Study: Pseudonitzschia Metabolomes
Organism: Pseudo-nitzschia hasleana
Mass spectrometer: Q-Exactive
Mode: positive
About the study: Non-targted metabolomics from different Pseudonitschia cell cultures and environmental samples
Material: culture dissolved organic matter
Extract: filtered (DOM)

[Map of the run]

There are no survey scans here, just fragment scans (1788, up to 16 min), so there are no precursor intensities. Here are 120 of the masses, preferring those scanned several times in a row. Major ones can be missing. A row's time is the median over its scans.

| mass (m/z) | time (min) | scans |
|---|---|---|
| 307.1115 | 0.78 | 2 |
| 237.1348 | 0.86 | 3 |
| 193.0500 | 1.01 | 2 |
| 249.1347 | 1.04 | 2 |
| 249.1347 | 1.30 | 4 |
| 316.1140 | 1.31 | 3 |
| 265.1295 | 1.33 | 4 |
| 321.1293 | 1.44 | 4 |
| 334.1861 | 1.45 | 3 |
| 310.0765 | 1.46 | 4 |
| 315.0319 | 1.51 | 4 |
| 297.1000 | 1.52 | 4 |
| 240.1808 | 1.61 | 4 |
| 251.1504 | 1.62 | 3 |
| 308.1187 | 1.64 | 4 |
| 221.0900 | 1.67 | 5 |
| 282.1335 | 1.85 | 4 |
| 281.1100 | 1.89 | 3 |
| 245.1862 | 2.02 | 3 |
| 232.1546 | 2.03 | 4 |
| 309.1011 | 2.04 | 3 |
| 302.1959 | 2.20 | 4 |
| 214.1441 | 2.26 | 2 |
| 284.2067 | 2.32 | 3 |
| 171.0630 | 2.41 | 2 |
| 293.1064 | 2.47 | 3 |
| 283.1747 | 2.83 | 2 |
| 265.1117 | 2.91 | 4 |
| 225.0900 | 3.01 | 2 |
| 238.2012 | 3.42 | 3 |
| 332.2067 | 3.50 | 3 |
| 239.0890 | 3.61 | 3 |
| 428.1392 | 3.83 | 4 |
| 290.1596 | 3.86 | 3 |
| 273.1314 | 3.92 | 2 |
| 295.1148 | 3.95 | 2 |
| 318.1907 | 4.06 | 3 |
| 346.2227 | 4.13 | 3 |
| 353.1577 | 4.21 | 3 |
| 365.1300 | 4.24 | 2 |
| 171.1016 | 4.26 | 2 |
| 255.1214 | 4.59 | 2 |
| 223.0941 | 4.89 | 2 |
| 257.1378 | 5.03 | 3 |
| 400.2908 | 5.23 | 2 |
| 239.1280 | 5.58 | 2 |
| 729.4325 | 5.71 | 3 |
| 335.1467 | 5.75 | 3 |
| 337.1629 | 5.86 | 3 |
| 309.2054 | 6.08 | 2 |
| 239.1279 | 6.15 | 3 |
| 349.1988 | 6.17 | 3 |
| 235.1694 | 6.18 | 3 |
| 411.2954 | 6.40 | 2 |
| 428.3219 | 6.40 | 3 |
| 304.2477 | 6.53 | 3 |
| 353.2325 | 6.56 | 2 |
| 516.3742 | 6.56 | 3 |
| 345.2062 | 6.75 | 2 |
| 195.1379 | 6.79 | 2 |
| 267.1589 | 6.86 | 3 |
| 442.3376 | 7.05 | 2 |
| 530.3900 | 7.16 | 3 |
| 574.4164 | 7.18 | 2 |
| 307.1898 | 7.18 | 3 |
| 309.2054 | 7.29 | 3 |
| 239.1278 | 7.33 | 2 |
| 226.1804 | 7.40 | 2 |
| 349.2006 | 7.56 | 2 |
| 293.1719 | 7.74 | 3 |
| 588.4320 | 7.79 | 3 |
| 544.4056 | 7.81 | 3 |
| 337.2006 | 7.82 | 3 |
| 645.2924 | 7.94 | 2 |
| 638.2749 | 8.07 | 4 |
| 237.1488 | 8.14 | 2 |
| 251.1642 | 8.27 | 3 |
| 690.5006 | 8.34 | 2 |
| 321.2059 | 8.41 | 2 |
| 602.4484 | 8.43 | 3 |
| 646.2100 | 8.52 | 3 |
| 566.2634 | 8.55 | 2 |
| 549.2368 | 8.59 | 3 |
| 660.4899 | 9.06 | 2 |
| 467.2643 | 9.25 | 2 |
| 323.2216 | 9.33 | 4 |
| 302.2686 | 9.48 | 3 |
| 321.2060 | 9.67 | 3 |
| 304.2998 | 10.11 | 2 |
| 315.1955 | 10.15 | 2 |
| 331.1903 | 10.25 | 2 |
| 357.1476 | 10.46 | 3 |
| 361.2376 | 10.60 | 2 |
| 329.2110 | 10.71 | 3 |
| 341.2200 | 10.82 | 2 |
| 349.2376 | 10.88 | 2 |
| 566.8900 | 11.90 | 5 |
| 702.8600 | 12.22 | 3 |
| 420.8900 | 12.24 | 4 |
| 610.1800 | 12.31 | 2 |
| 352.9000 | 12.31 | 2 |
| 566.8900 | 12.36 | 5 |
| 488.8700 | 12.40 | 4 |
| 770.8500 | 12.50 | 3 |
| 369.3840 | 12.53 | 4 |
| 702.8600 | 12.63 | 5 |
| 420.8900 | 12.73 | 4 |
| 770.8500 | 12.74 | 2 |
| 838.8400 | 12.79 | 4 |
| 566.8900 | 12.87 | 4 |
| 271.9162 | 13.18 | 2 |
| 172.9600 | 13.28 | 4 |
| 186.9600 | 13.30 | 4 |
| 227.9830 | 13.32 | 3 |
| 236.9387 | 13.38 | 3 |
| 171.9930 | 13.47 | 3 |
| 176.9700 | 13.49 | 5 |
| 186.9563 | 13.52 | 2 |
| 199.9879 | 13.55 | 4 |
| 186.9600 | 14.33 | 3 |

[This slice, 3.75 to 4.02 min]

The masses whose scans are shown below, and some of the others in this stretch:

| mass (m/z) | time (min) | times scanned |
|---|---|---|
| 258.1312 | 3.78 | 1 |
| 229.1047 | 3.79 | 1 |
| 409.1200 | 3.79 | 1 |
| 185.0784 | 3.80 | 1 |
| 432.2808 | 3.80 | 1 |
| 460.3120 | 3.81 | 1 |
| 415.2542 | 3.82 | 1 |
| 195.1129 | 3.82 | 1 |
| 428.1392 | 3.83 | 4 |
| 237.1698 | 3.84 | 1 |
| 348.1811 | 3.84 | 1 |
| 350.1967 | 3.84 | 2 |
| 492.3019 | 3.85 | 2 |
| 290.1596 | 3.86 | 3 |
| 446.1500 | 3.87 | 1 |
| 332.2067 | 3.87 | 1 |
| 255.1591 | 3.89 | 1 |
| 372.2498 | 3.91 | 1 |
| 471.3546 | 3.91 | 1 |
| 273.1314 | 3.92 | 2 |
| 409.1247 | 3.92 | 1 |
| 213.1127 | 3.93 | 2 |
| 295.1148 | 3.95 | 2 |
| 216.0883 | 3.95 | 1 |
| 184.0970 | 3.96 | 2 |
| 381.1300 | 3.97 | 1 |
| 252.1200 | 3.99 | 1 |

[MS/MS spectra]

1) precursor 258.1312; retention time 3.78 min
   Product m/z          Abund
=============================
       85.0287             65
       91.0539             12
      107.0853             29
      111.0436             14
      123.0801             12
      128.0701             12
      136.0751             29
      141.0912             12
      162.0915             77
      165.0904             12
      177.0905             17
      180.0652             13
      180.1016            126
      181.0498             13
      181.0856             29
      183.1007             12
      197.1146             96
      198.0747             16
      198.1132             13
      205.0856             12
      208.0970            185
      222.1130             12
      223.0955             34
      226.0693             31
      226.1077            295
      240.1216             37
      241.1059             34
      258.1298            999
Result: Mass differences fit NH3 to 241.1059, H2O to 240.1216. Fragments with one fitting formula: 107.0853 C8H11+.

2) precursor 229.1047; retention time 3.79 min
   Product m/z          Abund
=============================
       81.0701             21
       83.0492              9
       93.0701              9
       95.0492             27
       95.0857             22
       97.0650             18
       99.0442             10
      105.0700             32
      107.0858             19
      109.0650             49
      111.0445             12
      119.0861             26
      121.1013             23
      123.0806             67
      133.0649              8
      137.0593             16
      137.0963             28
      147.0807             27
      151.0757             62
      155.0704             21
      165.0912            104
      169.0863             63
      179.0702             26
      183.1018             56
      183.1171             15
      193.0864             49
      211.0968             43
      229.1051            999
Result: C9H18NaO5+; most likely C9H18O5 as [M+Na]+. No structure assigned. Estimated probability 0.76.

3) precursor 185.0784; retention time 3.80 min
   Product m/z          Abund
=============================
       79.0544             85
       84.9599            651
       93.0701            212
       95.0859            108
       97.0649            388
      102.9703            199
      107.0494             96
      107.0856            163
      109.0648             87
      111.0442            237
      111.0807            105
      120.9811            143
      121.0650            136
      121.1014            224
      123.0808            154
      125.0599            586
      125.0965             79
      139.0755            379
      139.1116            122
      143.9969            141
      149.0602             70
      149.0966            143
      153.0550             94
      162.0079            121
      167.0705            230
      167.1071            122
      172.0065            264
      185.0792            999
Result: Ion formula C7H14NaO4+; adduct and structure open. Another ion of the same compound would help confirm this.

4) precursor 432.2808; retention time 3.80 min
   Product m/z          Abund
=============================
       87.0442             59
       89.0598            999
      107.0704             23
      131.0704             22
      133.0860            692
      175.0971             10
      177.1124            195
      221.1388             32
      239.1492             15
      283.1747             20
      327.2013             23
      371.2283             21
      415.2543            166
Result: Mass differences fit NH3 to 415.2543. Likely Nonaethylene glycol, OCCOCCOCCOCCOCCOCCOCCOCCOCCO (C18H38O10, [M+NH4]+). Estimated probability 0.88.
Chance of each structure for C18H38O10 [M+NH4]+: Nonaethylene glycol, OCCOCCOCCOCCOCCOCCOCCOCCOCCO 88% | something else 12%

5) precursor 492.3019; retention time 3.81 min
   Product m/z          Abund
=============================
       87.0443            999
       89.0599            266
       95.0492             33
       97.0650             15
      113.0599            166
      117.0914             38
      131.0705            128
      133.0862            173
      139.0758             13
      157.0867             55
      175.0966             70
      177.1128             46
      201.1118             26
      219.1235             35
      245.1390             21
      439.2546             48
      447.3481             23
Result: Tentatively OCCOCCOCCOCCOCCOOCCOCCOCCOCCOCCO or a related isomer (C20H42O12, [M+NH4]+). Estimated probability 0.52. Class: Organooxygen compounds.
Chance of each structure for C20H42O12 [M+NH4]+: OCCOCCOCCOCCOCCOOCCOCCOCCOCCOCCO 20% | something else 80%

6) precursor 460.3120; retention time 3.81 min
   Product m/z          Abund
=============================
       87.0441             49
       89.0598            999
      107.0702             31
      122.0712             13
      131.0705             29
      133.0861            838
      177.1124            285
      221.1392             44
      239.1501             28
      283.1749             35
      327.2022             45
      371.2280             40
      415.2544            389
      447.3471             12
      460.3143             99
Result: Mass differences fit C2H7N to 415.2544. [M+NH4]+ of C20H42O10; best candidate, uncertain: PEG-10EO, CCOCCOCCOCCOCCOCCOCCOCCOCCOCCO. Estimated probability 0.55. Class: Organooxygen compounds.
Chance of each structure for C20H42O10 [M+NH4]+: PEG-10EO, CCOCCOCCOCCOCCOCCOCCOCCOCCOCCO 55% | something else 45%

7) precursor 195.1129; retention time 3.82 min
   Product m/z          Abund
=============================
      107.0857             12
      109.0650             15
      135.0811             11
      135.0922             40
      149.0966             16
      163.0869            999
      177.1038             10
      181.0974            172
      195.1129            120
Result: Ion formula C10H15N2O2+; adduct and structure open. Estimated probability 1.00.

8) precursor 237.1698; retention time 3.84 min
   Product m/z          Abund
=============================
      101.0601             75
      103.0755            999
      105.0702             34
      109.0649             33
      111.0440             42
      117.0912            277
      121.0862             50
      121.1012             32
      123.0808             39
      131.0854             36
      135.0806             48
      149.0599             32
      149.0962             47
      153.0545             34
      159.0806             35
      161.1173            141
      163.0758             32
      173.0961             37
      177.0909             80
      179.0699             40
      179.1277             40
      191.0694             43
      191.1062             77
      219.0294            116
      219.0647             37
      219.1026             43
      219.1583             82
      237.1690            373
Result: C11H25O5+; most likely C11H24O5 as [M+H]+. No structure assigned. Estimated probability 0.96. Class: Organooxygen compounds.

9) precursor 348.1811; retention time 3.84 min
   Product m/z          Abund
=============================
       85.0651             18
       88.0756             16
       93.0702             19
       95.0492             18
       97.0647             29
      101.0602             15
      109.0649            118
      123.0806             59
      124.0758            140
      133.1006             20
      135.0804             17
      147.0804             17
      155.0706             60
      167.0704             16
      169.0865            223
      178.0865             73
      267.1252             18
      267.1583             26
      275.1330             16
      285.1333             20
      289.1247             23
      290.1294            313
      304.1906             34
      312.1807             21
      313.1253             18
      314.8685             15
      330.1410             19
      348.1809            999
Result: Mass differences fit CO2 to 304.1906. C19H26NO5+; most likely C19H25NO5 as [M+H]+. No structure assigned. A better scan would help confirm this. Estimated probability 0.75.

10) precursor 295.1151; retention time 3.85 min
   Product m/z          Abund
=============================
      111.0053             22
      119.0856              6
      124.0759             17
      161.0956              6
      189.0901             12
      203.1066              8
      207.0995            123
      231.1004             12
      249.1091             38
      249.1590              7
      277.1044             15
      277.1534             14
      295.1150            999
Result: C13H20NaO6+; most likely C13H20O6 as [M+Na]+. No structure assigned. Estimated probability 0.90.

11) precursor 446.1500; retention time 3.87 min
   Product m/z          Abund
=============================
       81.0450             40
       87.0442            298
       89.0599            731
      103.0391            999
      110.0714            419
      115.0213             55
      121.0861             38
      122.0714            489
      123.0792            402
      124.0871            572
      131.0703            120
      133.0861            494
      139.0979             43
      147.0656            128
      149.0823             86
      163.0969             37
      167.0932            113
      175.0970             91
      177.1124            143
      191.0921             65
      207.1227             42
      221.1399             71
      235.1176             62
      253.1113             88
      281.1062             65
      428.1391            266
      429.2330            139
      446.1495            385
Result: Mass differences fit H2O to 428.1391. Fragments with one fitting formula: 133.0861 C6H13O3+, 124.0871 C6H10N3+, 122.0714 C6H8N3+, 103.0391 C4H7O3+, 89.0599 C4H9O2+. Formula candidates: C20H24N5O5S+ 0.43.

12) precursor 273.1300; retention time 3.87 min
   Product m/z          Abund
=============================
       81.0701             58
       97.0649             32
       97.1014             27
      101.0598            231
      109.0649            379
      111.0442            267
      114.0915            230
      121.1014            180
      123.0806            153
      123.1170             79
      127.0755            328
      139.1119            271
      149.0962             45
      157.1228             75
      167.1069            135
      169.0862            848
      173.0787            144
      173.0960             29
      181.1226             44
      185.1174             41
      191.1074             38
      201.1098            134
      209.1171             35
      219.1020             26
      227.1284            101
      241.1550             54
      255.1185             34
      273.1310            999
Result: Best ion formula, uncertain: C11H22NaO6+. Estimated probability 0.79. Class: Carboxylic acids and derivatives. A better scan would help confirm this.

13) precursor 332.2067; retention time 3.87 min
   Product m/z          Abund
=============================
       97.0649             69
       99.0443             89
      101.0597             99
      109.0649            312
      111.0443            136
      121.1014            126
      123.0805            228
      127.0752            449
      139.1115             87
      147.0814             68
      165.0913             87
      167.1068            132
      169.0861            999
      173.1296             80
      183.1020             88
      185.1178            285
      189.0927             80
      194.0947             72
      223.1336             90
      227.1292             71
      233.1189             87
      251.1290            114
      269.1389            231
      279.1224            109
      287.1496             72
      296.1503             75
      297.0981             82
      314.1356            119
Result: C16H30NO6+; most likely C16H26O6 as [M+NH4]+. No structure assigned. A better scan would help confirm this. Estimated probability 0.76.

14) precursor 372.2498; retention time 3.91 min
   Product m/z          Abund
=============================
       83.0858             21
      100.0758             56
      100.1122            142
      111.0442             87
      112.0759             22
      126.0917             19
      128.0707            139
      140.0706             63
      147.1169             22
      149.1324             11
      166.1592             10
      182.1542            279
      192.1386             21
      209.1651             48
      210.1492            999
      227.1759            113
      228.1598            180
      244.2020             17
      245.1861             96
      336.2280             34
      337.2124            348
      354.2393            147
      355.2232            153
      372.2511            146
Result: C18H34N3O5+; most likely C18H33N3O5 as [M+H]+. No structure assigned. Estimated probability 0.76. Class: Fatty Acyls.

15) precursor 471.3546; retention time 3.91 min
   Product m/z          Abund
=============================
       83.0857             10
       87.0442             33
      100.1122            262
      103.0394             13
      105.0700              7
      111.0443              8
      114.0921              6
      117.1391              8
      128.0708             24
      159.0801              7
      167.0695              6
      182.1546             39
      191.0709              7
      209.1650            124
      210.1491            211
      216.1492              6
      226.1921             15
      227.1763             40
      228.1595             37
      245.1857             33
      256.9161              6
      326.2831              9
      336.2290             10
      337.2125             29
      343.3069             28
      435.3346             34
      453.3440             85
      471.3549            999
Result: Mass differences fit H2O to 453.3440, 2 H2O to 435.3346. Tentatively NCCCCCCNC(=O)CCCCC(=O)NCCCCCCNC(=O)CCCCC(=O)O or a related isomer (C24H46N4O5, [M+H]+). Estimated probability 0.52.
Chance of each structure for C24H46N4O5 [M+H]+: NCCCCCCNC(=O)CCCCC(=O)NCCCCCCNC(=O)CCCCC(=O)O 40% | something else 60%

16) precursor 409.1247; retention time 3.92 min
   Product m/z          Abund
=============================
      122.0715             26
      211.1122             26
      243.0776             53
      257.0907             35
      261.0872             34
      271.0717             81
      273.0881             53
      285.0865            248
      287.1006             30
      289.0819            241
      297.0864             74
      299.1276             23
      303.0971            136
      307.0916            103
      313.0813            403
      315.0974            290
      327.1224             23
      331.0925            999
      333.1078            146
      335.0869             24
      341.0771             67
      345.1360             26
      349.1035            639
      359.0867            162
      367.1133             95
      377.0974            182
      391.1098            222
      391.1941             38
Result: Mass differences fit CH4O to 377.0974, C2H4O2 to 349.1035. Formula candidates: C18H21N2O9+ 0.69. Top candidate: [M+H]+ of C18H20N2O9.

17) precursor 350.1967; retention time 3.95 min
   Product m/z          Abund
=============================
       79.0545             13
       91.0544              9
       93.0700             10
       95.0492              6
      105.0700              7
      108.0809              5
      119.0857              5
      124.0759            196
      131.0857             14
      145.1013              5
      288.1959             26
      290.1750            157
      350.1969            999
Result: Best ion formula, uncertain: C19H28NO5+. Estimated probability 0.86.

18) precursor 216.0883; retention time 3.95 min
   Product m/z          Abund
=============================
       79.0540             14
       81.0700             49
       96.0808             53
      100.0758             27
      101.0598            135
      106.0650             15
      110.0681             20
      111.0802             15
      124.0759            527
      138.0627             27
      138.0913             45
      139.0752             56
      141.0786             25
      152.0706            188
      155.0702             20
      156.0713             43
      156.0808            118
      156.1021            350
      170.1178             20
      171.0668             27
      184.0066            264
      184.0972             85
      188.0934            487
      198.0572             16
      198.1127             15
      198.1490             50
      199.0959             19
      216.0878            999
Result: Mass differences fit CO to 188.0934. Fragments with one fitting formula: 156.1021 C8H14NO2+, 156.0808 C11H10N+, 152.0706 C8H10NO2+, 124.0759 C7H10NO+, 101.0598 C5H9O2+.

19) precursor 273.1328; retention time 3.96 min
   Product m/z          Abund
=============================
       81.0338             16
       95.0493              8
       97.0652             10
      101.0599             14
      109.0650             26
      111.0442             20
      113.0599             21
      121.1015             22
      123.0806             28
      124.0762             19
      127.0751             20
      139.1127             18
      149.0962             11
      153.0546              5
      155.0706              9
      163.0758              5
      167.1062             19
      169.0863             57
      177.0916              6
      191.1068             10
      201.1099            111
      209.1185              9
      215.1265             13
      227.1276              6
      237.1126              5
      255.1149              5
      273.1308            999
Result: Mass differences fit C6H10O4 to 127.0751. C11H22NaO6+; most likely C11H22O6 as [M+Na]+. No structure assigned. Estimated probability 0.75. Class: Carboxylic acids and derivatives.

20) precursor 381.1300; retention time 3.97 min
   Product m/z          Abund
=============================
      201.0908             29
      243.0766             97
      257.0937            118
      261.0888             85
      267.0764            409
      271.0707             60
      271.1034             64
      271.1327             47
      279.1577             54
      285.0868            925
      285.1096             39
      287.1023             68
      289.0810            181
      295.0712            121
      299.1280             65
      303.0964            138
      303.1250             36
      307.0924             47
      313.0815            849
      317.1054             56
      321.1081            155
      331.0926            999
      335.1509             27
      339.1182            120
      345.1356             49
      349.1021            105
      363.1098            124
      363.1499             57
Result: Mass differences fit C2H4O2 to 321.1081. C17H21N2O8+; most likely C17H20N2O8 as [M+H]+. No structure assigned. Estimated probability 0.87.

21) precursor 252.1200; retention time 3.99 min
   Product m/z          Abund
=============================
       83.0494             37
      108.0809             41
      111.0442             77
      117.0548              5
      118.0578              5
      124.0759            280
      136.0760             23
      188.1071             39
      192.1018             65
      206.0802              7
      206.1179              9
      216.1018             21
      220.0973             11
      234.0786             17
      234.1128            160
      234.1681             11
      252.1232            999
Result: Fragments with one fitting formula: 124.0759 C7H10NO+, 111.0442 C6H7O2+, 108.0809 C7H10N+, 83.0494 C5H7O+.

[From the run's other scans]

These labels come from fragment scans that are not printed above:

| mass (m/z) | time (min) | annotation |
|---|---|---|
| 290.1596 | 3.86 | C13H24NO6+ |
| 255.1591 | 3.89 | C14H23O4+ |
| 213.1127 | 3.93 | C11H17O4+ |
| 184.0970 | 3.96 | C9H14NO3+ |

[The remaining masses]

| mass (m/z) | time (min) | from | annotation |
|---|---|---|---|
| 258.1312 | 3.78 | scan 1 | no label |
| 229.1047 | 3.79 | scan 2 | probably C9H18O5 [M+Na]+ |
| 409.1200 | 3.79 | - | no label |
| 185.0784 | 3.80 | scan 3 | probably C7H14NaO4+ |
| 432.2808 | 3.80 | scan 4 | likely Nonaethylene glycol, C18H38O10 [M+NH4]+, usually a lab contaminant |
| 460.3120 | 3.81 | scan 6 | tentatively PEG-10EO, C20H42O10 [M+NH4]+, usually a lab contaminant |
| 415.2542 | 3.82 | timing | probably [M+H]+ of the molecule that gives 432.2808 (likely Nonaethylene glycol), usually a lab contaminant |
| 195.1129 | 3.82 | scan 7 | C10H15N2O2+ |
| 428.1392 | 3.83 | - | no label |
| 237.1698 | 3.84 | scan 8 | probably C11H24O5 [M+H]+ |
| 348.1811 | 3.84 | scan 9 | probably C19H25NO5 [M+H]+ |
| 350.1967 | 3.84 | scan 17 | tentatively C19H28NO5+ |
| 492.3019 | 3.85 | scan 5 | tentatively OCCOCCOCCOCCOCCOOCCOCCOCCOCCOCCO or an isomer, C20H42O12 [M+NH4]+, usually a lab contaminant |
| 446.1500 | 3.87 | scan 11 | no label |
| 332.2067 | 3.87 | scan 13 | probably C16H26O6 [M+NH4]+ |
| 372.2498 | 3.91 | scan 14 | probably C18H33N3O5 [M+H]+ |
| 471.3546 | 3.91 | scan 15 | tentatively NCCCCCCNC(=O)CCCCC(=O)NCCCCCCNC(=O)CCCCC(=O)O or an isomer, C24H46N4O5 [M+H]+, usually a lab contaminant |
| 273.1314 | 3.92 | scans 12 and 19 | probably C11H22O6 [M+Na]+ |
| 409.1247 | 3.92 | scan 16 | no label |
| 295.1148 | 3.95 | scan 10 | probably C13H20O6 [M+Na]+ |
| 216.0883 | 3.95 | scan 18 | no label |
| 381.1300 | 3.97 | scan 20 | probably C17H20N2O8 [M+H]+ |
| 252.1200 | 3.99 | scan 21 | no label |

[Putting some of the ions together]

- At 3.80 min, 2 masses probably come from one molecule, likely Nonaethylene glycol (C18H38O10), usually a lab contaminant: 432.2808 [M+NH4]+ and 415.2542 [M+H]+.